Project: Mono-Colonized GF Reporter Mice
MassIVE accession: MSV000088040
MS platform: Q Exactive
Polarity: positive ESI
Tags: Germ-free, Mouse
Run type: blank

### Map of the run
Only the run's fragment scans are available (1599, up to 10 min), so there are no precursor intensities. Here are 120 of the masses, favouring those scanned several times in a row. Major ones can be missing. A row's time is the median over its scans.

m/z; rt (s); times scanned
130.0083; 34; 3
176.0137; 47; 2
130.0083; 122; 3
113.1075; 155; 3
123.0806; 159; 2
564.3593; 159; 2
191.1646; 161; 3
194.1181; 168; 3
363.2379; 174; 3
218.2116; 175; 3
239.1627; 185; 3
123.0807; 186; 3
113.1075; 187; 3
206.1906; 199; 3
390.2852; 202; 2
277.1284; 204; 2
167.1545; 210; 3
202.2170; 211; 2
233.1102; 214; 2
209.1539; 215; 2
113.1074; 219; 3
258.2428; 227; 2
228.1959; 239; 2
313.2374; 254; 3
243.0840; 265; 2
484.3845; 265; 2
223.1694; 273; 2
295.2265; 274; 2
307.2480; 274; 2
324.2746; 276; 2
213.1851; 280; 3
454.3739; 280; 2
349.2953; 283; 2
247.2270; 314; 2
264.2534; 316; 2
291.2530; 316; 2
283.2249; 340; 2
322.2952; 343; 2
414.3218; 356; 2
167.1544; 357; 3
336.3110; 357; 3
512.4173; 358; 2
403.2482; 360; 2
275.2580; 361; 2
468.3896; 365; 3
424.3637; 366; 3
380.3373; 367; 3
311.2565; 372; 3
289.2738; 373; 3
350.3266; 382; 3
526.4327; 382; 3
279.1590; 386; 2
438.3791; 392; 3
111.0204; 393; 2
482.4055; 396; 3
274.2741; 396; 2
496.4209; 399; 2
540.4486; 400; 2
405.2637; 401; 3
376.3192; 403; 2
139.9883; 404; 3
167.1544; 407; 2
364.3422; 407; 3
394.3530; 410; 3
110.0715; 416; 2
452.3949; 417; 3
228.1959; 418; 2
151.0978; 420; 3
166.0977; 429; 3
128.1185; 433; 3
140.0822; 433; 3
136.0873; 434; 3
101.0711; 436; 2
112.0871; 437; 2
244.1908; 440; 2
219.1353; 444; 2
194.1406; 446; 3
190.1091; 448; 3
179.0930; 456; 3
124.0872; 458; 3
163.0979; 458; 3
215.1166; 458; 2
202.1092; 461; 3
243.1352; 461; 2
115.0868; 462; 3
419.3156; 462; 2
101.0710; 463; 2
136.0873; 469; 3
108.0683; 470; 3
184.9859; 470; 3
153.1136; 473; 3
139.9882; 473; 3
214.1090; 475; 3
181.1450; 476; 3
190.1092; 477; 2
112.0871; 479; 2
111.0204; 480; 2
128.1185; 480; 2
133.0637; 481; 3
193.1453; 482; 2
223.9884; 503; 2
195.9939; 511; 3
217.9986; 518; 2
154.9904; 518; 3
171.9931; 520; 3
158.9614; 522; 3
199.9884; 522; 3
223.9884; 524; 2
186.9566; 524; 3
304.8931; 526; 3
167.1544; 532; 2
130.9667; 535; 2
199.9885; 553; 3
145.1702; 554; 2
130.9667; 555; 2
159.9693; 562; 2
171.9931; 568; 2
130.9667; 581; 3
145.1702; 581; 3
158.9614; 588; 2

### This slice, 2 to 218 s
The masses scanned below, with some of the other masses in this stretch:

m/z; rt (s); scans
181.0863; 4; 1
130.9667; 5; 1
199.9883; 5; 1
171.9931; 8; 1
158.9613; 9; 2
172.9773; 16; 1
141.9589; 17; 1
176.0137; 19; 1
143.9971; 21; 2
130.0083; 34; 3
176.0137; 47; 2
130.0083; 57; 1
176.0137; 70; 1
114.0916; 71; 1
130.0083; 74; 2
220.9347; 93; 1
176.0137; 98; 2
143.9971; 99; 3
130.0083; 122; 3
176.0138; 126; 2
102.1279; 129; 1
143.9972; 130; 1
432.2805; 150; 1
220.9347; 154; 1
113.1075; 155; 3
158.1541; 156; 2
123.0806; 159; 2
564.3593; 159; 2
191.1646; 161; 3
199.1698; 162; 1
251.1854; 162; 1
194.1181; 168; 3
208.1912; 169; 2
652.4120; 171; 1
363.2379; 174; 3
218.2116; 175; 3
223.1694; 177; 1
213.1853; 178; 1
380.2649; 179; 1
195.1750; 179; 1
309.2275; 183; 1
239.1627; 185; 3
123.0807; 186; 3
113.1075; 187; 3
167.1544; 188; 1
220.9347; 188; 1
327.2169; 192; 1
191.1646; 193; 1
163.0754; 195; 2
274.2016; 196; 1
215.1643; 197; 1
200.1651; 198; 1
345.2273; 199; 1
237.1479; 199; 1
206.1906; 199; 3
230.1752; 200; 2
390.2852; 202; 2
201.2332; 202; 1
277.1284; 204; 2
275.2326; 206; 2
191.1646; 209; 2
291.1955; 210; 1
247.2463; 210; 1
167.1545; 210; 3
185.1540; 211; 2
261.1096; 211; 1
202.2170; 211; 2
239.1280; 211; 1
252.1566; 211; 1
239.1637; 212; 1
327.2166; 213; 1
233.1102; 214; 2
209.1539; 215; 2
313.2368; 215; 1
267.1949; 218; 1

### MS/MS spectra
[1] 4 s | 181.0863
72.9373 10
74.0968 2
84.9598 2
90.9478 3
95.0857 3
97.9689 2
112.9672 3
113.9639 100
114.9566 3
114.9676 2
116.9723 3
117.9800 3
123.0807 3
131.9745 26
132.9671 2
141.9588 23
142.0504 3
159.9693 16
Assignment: Best ion formula, uncertain: C10H13O3+. Some main peaks are unassigned, so the spectrum may be mixed.

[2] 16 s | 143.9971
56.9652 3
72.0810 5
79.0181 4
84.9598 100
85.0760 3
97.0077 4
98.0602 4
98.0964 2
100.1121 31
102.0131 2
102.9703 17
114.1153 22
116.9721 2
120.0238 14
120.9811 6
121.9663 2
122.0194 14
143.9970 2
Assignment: Not annotated.

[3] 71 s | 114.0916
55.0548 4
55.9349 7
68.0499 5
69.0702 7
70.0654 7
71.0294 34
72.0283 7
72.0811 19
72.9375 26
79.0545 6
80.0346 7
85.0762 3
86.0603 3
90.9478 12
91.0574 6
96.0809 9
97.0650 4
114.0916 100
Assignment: The ion is C6H12NO+. This scan alone may not settle the call.

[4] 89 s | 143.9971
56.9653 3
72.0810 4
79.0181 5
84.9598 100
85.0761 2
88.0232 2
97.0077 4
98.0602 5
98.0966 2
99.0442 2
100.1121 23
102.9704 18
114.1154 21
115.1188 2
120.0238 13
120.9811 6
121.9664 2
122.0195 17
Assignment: Small ions: 79.0181 C5H3O+.

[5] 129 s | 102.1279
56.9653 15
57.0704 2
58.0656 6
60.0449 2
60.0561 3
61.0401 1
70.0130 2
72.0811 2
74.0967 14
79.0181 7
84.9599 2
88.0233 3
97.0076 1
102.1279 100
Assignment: Likely formula C6H15N ([M+H]+, ion C6H16N+).

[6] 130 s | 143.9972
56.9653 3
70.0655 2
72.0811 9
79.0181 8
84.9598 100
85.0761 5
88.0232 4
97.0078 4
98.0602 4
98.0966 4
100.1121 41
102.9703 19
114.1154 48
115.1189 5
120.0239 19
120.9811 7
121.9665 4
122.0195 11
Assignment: Small ions: 79.0181 C5H3O+.

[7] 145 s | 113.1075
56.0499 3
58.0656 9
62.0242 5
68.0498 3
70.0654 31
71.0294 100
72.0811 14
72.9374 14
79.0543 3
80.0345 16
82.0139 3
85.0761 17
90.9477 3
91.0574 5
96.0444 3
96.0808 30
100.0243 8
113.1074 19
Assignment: Likely formula C6H12N2 ([M+H]+, ion C6H13N2+). Some main peaks are unassigned, so the spectrum may be mixed.

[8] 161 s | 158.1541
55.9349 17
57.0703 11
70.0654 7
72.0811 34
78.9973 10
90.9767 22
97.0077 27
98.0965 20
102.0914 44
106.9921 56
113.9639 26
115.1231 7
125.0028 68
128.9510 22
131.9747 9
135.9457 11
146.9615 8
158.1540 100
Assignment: The ion is C9H20NO+. Some main peaks are unassigned, so the spectrum may be mixed.

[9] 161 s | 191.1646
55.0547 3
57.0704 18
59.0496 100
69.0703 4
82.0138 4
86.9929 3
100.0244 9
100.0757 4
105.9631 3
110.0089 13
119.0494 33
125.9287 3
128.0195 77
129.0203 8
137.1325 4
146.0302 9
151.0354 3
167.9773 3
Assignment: Likely formula C10H22O3 ([M+H]+, ion C10H23O3+). Some main peaks are unassigned, so the spectrum may be mixed.

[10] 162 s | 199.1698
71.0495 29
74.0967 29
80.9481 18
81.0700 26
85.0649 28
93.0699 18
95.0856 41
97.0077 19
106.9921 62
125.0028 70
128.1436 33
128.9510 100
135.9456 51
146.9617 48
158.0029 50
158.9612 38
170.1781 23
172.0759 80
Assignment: Likely formula C12H22O2 ([M+H]+, ion C12H23O2+). Some main peaks are unassigned, so the spectrum may be mixed.

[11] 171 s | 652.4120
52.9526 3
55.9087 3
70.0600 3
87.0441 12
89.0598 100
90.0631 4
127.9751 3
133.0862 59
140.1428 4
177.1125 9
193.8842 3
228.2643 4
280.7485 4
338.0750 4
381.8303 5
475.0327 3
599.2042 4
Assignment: [M+NH4]+ of C28H58O15, probably HO-PEG14-OH, OCCOCCOCCOCCOCCOCCOCCOCCOCCOCCOCCOCCOCCOCCO.
Structure candidates for C28H58O15 [M+NH4]+, most likely first:
HO-PEG14-OH, OCCOCCOCCOCCOCCOCCOCCOCCOCCOCCOCCOCCOCCOCCO (84%)
not listed (16%)
Assigned peaks:
87.0441 C4H7O2+
89.0598 C4H9O2+ from *CCOCCO
133.0862 C6H13O3+ from *CCOCCOCCO
177.1125 C8H17O4+ from *CCOCCOCCOCCO

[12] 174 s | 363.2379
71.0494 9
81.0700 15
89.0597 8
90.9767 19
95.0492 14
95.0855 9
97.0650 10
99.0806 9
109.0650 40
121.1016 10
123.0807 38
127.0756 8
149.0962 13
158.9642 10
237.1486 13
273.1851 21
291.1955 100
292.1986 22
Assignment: Likely formula C18H34O7 ([M+H]+, ion C18H35O7+).
Assigned peaks:
71.0494 C4H7O+
81.0700 C6H9+
89.0597 C4H9O2+
95.0492 C6H7O+
95.0855 C7H11+
97.0650 C6H9O+
99.0806 C6H11O+
109.0650 C7H9O+
121.1016 C9H13+
123.0807 C8H11O+
127.0756 C7H11O2+
149.0962 C10H13O+
273.1851 C18H25O2+
291.1955 C18H27O3+

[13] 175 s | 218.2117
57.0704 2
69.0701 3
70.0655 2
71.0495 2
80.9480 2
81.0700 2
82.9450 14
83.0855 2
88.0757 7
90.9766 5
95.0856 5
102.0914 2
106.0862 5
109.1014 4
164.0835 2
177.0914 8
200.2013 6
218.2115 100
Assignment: The ion is C12H28NO2+.
Assigned peaks:
57.0704 C4H9+
69.0701 C5H9+
71.0495 C4H7O+
81.0700 C6H9+
83.0855 C6H11+
95.0856 C7H11+
109.1014 C8H13+
200.2013 C12H26NO+ (loss of H2O)
218.2115 C12H28NO2+ (precursor)

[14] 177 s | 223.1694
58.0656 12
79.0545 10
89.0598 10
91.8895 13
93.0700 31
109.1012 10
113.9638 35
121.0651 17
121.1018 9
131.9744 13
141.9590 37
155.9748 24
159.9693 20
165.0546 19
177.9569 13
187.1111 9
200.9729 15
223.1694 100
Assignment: Best ion formula, uncertain: C14H23O2+. Some main peaks are unassigned, so the spectrum may be mixed.

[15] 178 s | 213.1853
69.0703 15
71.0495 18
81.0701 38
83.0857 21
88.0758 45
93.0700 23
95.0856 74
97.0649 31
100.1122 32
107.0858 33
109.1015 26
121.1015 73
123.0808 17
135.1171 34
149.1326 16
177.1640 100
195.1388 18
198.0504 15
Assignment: Likely formula C13H24O2 ([M+H]+, ion C13H25O2+).
Assigned peaks:
69.0703 C5H9+
71.0495 C4H7O+
81.0701 C6H9+
83.0857 C6H11+
93.0700 C7H9+
95.0856 C7H11+
97.0649 C6H9O+
107.0858 C8H11+
109.1015 C8H13+
135.1171 C10H15+
149.1326 C11H17+
177.1640 C13H21+ (loss of 2 H2O)

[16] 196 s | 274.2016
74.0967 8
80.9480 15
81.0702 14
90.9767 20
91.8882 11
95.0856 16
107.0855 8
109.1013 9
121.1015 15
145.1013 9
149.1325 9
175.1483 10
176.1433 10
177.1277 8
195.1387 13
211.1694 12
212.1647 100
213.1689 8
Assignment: Best ion formula, uncertain: C14H28NO4+.
Assigned peaks:
74.0967 C4H12N+
81.0702 C6H9+
95.0856 C7H11+
107.0855 C8H11+
109.1013 C8H13+
121.1015 C9H13+
145.1013 C11H13+
149.1325 C11H17+
175.1483 C13H19+
176.1433 C12H18N+
177.1277 C12H17O+
195.1387 C12H19O2+
211.1694 C13H23O2+ (loss of CH5NO2)
212.1647 C12H22NO2+ (loss of C2H6O2)

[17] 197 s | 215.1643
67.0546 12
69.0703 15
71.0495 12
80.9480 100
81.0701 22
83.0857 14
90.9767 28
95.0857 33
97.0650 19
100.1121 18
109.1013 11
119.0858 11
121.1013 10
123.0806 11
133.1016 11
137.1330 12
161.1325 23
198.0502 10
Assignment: The ion is C12H23O3+.
Assigned peaks:
67.0546 C5H7+
69.0703 C5H9+
71.0495 C4H7O+
81.0701 C6H9+
83.0857 C6H11+
95.0857 C7H11+
97.0650 C6H9O+
109.1013 C8H13+
119.0858 C9H11+
121.1013 C9H13+
133.1016 C10H13+
137.1330 C10H17+ (loss of C2H6O3)
161.1325 C12H17+ (loss of 3 H2O)

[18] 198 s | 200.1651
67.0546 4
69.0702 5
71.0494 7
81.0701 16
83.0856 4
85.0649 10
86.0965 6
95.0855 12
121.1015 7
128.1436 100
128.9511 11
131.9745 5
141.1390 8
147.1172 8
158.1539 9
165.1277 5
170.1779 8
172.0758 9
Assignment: Best ion formula, uncertain: C11H22NO2+. The call may need more than this one scan.
Assigned peaks:
67.0546 C5H7+
69.0702 C5H9+
71.0494 C4H7O+
81.0701 C6H9+
83.0856 C6H11+
85.0649 C5H9O+
95.0855 C7H11+
121.1015 C9H13+
147.1172 C11H15+ (loss of 2 H2O + NH3)
158.1539 C9H20NO+ (loss of C2H2O)
165.1277 C11H17O+ (loss of H2O + NH3)

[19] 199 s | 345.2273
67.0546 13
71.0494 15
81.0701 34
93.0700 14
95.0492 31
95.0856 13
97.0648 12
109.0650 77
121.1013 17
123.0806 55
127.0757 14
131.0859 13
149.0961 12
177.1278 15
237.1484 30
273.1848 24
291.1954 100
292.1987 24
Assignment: Tentatively delta14-9-PhytoF, CCC(O)C=CC(O)C1CC(O)C(CCCCCCCC(=O)O)O1 or a related isomer (C18H32O6, [M+H]+).
Structure candidates for C18H32O6 [M+H]+, most likely first:
delta14-9-PhytoF, CCC(O)C=CC(O)C1CC(O)C(CCCCCCCC(=O)O)O1 (10%)
delta14-10-PhytoF, CCC(O)C=CC1OC(C(O)CCCCCCCC(=O)O)CC1O (5%)
FA 18:2+4O, CCC(O)C1CC(O)C(C=CC(O)CCCCCCCC(=O)O)O1 (4%)
delta10-13-PhytoF, CCC1OC(C(O)C=CC(O)CCCCCCCC(=O)O)CC1O (3%)
not listed (78%)
Assigned peaks:
67.0546 C5H7+
71.0494 C4H7O+
81.0701 C6H9+
93.0700 C7H9+
95.0492 C6H7O+
95.0856 C7H11+
97.0648 C6H9O+
109.0650 C7H9O+
121.1013 C9H13+
123.0806 C8H11O+
127.0757 C7H11O2+
131.0859 C10H11+
149.0961 C10H13O+
177.1278 C12H17O+
273.1848 C18H25O2+
291.1954 C18H27O3+ (loss of 3 H2O)

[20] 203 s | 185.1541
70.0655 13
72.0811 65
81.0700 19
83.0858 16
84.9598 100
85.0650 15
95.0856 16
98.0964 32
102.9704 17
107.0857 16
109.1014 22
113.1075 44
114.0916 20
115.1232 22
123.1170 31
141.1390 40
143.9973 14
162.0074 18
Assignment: Small ions: 141.1390 C8H17N2+, 123.1170 C9H15+, 115.1232 C6H15N2+, 114.0916 C6H12NO+, 113.1075 C6H13N2+, 109.1014 C8H13+, 95.0856 C7H11+, 85.0650 C5H9O+, 83.0858 C6H11+, 81.0700 C6H9+.

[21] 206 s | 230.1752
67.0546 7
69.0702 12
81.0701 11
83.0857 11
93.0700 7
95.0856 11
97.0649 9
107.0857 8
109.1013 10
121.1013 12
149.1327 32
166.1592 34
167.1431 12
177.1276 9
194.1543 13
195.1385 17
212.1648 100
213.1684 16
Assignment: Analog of Dodecanedioic acid (O=C(O)CCCCCCCCCCC(=O)O); mass difference -0.9840, +HN -O. Likely C12H23NO3, observed as [M+H]+. Treat the relationship as a lead only.
Assigned peaks:
67.0546 C5H7+
69.0702 C5H9+
81.0701 C6H9+
83.0857 C6H11+
93.0700 C7H9+
95.0856 C7H11+
97.0649 C6H9O+
107.0857 C8H11+
109.1013 C8H13+
121.1013 C9H13+
149.1327 C11H17+
166.1592 C11H20N+ (loss of CH2O2 + H2O)
167.1431 C11H19O+ (loss of CH5NO2)
177.1276 C12H17O+ (loss of 2 H2O + NH3)
194.1543 C12H20NO+ (loss of 2 H2O)
195.1385 C12H19O2+ (loss of H2O + NH3)
212.1648 C12H22NO2+ (loss of H2O)

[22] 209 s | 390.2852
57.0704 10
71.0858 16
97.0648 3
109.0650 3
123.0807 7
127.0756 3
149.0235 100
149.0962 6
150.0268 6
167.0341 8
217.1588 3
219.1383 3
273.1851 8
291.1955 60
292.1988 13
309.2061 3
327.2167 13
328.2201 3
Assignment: Best ion formula, uncertain: C20H40NO6+. Another ion of the same compound would help confirm this.
Assigned peaks:
57.0704 C4H9+
71.0858 C5H11+
123.0807 C8H11O+
149.0235 C8H5O3+
149.0962 C10H13O+
167.0341 C8H7O4+
273.1851 C18H25O2+
291.1955 C18H27O3+
327.2167 C18H31O5+

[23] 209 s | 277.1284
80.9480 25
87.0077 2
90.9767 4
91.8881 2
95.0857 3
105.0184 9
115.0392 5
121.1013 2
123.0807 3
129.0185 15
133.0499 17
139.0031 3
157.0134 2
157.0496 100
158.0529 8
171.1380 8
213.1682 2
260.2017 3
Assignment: Triethyl citrate, CCOC(=O)CC(O)(CC(=O)OCC)C(=O)OCC; C12H20O7, [M+H]+. No standard was run.
Structure candidates for C12H20O7 [M+H]+, most likely first:
Triethyl citrate, CCOC(=O)CC(O)(CC(=O)OCC)C(=O)OCC (91%)
not listed (9%)
Assigned peaks:
105.0184 C3H5O4+
115.0392 C5H7O3+
129.0185 C5H5O4+
133.0499 C5H9O4+
157.0496 C7H9O4+
171.1380 C10H19O2+

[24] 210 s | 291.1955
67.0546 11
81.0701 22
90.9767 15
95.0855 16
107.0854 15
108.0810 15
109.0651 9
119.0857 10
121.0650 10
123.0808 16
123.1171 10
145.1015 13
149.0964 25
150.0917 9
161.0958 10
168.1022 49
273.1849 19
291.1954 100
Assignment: The ion is C18H27O3+.
Assigned peaks:
67.0546 C5H7+
81.0701 C6H9+
95.0855 C7H11+
107.0854 C8H11+
109.0651 C7H9O+
119.0857 C9H11+
121.0650 C8H9O+
123.0808 C8H11O+
123.1171 C9H15+
145.1015 C11H13+
149.0964 C10H13O+
161.0958 C11H13O+
273.1849 C18H25O2+ (loss of H2O)
291.1954 C18H27O3+ (precursor)

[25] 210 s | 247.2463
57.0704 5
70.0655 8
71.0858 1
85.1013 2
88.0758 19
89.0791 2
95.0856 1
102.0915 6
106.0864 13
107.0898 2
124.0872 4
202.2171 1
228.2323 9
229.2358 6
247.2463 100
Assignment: Precursor loses H2O to 229.2358.

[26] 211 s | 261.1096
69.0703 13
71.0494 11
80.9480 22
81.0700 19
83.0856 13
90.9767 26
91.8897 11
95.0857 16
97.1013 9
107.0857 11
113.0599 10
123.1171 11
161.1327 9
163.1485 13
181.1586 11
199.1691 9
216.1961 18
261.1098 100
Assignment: Likely formula C13H18O4 ([M+Na]+, ion C13H18NaO4+). Another ion of the same compound would help confirm this.
Assigned peaks:
69.0703 C5H9+
71.0494 C4H7O+
81.0700 C6H9+
83.0856 C6H11+
95.0857 C7H11+
97.1013 C7H13+
107.0857 C8H11+
113.0599 C6H9O2+
123.1171 C9H15+
261.1098 C13H18NaO4+ (precursor)

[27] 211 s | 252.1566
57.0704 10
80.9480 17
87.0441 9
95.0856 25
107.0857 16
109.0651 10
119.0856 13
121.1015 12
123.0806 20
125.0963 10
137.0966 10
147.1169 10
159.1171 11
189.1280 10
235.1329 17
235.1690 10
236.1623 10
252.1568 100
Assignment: Small ions: 125.0963 C8H13O+, 95.0856 C7H11+, 87.0441 C4H7O2+, 57.0704 C4H9+.

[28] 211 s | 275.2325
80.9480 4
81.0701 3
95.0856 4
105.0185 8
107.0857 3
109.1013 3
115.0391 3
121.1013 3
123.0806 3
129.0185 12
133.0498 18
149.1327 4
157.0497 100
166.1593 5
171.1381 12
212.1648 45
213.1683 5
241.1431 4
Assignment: Small ions: 171.1381 C10H19O2+.

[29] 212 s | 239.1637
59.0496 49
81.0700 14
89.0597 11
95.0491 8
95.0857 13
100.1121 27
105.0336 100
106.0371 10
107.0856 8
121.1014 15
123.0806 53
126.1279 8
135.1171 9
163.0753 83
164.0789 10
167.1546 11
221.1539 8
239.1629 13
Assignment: The ion is C14H23O3+.
Assigned peaks:
59.0496 C3H7O+
81.0700 C6H9+
95.0491 C6H7O+
95.0857 C7H11+
105.0336 C7H5O+
107.0856 C8H11+
121.1014 C9H13+
123.0806 C8H11O+
135.1171 C10H15+
221.1539 C14H21O2+ (loss of H2O)
239.1629 C14H23O3+ (precursor)

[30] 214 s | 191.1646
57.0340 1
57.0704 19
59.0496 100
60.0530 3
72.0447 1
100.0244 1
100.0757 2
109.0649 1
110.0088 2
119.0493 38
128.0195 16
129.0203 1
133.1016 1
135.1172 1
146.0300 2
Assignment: Likely formula C10H22O3 ([M+H]+, ion C10H23O3+). Class: Organooxygen compounds. This scan alone may not settle the call.
Structure candidates for C10H22O3 [M+H]+, most likely first:
1-(1-butoxypropan-2-yloxy)propan-2-ol, CCCCOCC(C)OCC(C)O (22%)
2-(2-butoxypropoxy)propan-1-ol, CCCCOC(C)COC(C)CO (4%)
3-(3-butoxypropoxy)propan-1-ol, CCCCOCCCOCCCO (in silico) (3%)
not listed (71%)
Assigned peaks:
57.0704 C4H9+
59.0496 C3H7O+

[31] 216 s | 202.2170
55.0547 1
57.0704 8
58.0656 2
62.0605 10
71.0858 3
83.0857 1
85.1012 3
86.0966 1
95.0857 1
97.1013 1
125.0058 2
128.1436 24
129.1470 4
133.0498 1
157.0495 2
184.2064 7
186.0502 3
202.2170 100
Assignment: Likely formula C12H27NO ([M+H]+, ion C12H28NO+).
Assigned peaks:
57.0704 C4H9+
58.0656 C3H8N+
62.0605 C2H8NO+
71.0858 C5H11+
83.0857 C6H11+
85.1012 C6H13+
86.0966 C5H12N+
95.0857 C7H11+
128.1436 C8H18N+ (loss of C4H10O)
184.2064 C12H26N+ (loss of H2O)
202.2170 C12H28NO+ (precursor)

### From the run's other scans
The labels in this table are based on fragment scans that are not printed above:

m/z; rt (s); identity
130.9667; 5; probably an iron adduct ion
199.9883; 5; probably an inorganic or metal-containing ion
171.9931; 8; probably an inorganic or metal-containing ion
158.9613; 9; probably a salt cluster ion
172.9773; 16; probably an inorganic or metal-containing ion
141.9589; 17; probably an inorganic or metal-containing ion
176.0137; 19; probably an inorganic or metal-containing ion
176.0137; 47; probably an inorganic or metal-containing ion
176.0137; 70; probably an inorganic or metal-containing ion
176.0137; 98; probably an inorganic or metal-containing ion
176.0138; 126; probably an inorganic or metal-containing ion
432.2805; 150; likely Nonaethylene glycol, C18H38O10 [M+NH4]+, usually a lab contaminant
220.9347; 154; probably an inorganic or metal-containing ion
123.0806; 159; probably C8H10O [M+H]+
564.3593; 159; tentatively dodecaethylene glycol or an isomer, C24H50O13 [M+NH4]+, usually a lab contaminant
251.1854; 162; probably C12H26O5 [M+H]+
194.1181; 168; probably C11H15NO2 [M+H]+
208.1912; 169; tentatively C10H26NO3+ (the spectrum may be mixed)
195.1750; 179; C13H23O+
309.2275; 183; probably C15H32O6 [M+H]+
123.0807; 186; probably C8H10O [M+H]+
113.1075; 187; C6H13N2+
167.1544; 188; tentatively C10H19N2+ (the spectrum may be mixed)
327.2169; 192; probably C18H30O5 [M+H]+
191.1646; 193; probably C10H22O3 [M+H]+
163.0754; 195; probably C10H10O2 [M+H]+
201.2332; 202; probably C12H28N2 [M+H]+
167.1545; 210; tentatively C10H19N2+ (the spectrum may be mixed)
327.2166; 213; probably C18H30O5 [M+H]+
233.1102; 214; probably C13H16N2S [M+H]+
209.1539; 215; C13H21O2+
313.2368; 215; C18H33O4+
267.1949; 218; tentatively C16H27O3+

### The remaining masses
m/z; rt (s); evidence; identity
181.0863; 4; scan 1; tentatively C10H13O3+ (the spectrum may be mixed)
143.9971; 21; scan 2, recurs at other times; unassigned (perhaps background, or a peak's tail)
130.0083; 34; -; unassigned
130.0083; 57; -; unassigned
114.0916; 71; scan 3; probably C6H12NO+
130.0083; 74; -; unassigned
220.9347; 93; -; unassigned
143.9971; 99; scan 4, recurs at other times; unassigned (perhaps background, or a peak's tail)
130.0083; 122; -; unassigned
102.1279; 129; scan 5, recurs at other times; probably C6H15N [M+H]+ (perhaps background, or a peak's tail)
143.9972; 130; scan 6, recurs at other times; unassigned (perhaps background, or a peak's tail)
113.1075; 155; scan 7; probably C6H12N2 [M+H]+ (the spectrum may be mixed)
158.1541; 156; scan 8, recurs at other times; probably C9H20NO+ (the spectrum may be mixed) (perhaps background, or a peak's tail)
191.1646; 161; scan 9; probably C10H22O3 [M+H]+ (the spectrum may be mixed)
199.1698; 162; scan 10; probably C12H22O2 [M+H]+ (the spectrum may be mixed)
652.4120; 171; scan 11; likely HO-PEG14-OH, C28H58O15 [M+NH4]+, usually a lab contaminant
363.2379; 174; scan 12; probably C18H34O7 [M+H]+
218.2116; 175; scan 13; C12H28NO2+
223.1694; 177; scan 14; tentatively C14H23O2+ (the spectrum may be mixed)
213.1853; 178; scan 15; probably C13H24O2 [M+H]+
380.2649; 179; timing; probably [M+NH4]+ of the molecule that gives 363.2379 (C18H34O7)
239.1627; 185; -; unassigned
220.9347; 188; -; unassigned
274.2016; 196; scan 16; tentatively C14H28NO4+
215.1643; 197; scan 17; C12H23O3+
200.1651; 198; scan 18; tentatively C11H22NO2+
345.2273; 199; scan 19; tentatively delta14-9-PhytoF or an isomer, C18H32O6 [M+H]+
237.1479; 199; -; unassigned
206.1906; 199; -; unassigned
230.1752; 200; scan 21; probably C12H23NO3 [M+H]+
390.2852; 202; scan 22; tentatively C20H40NO6+
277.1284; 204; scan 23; Triethyl citrate, C12H20O7 [M+H]+, usually a lab contaminant
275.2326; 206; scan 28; unassigned
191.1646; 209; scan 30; probably C10H22O3 [M+H]+
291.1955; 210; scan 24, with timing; probably [M+H-2H2O]+ of the molecule that gives 327.2166 (C18H30O5)
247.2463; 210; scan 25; unassigned
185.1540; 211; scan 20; unassigned
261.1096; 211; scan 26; probably C13H18O4 [M+Na]+
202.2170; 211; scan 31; probably C12H27NO [M+H]+
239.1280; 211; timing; probably [M+H]+ of the molecule that gives 261.1096 (C13H18O4)
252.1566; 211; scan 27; unassigned
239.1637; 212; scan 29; C14H23O3+

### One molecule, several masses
- At 174 s, 2 masses probably come from one molecule, C18H34O7: 363.2379 [M+H]+ and 380.2649 [M+NH4]+.
- At 211 s, 2 masses probably come from one molecule, C13H18O4: 261.1096 [M+Na]+ and 239.1280 [M+H]+.
- At 213 s, 2 masses probably come from one molecule, C18H30O5: 327.2166 [M+H]+ and 291.1955 [M+H-2H2O]+.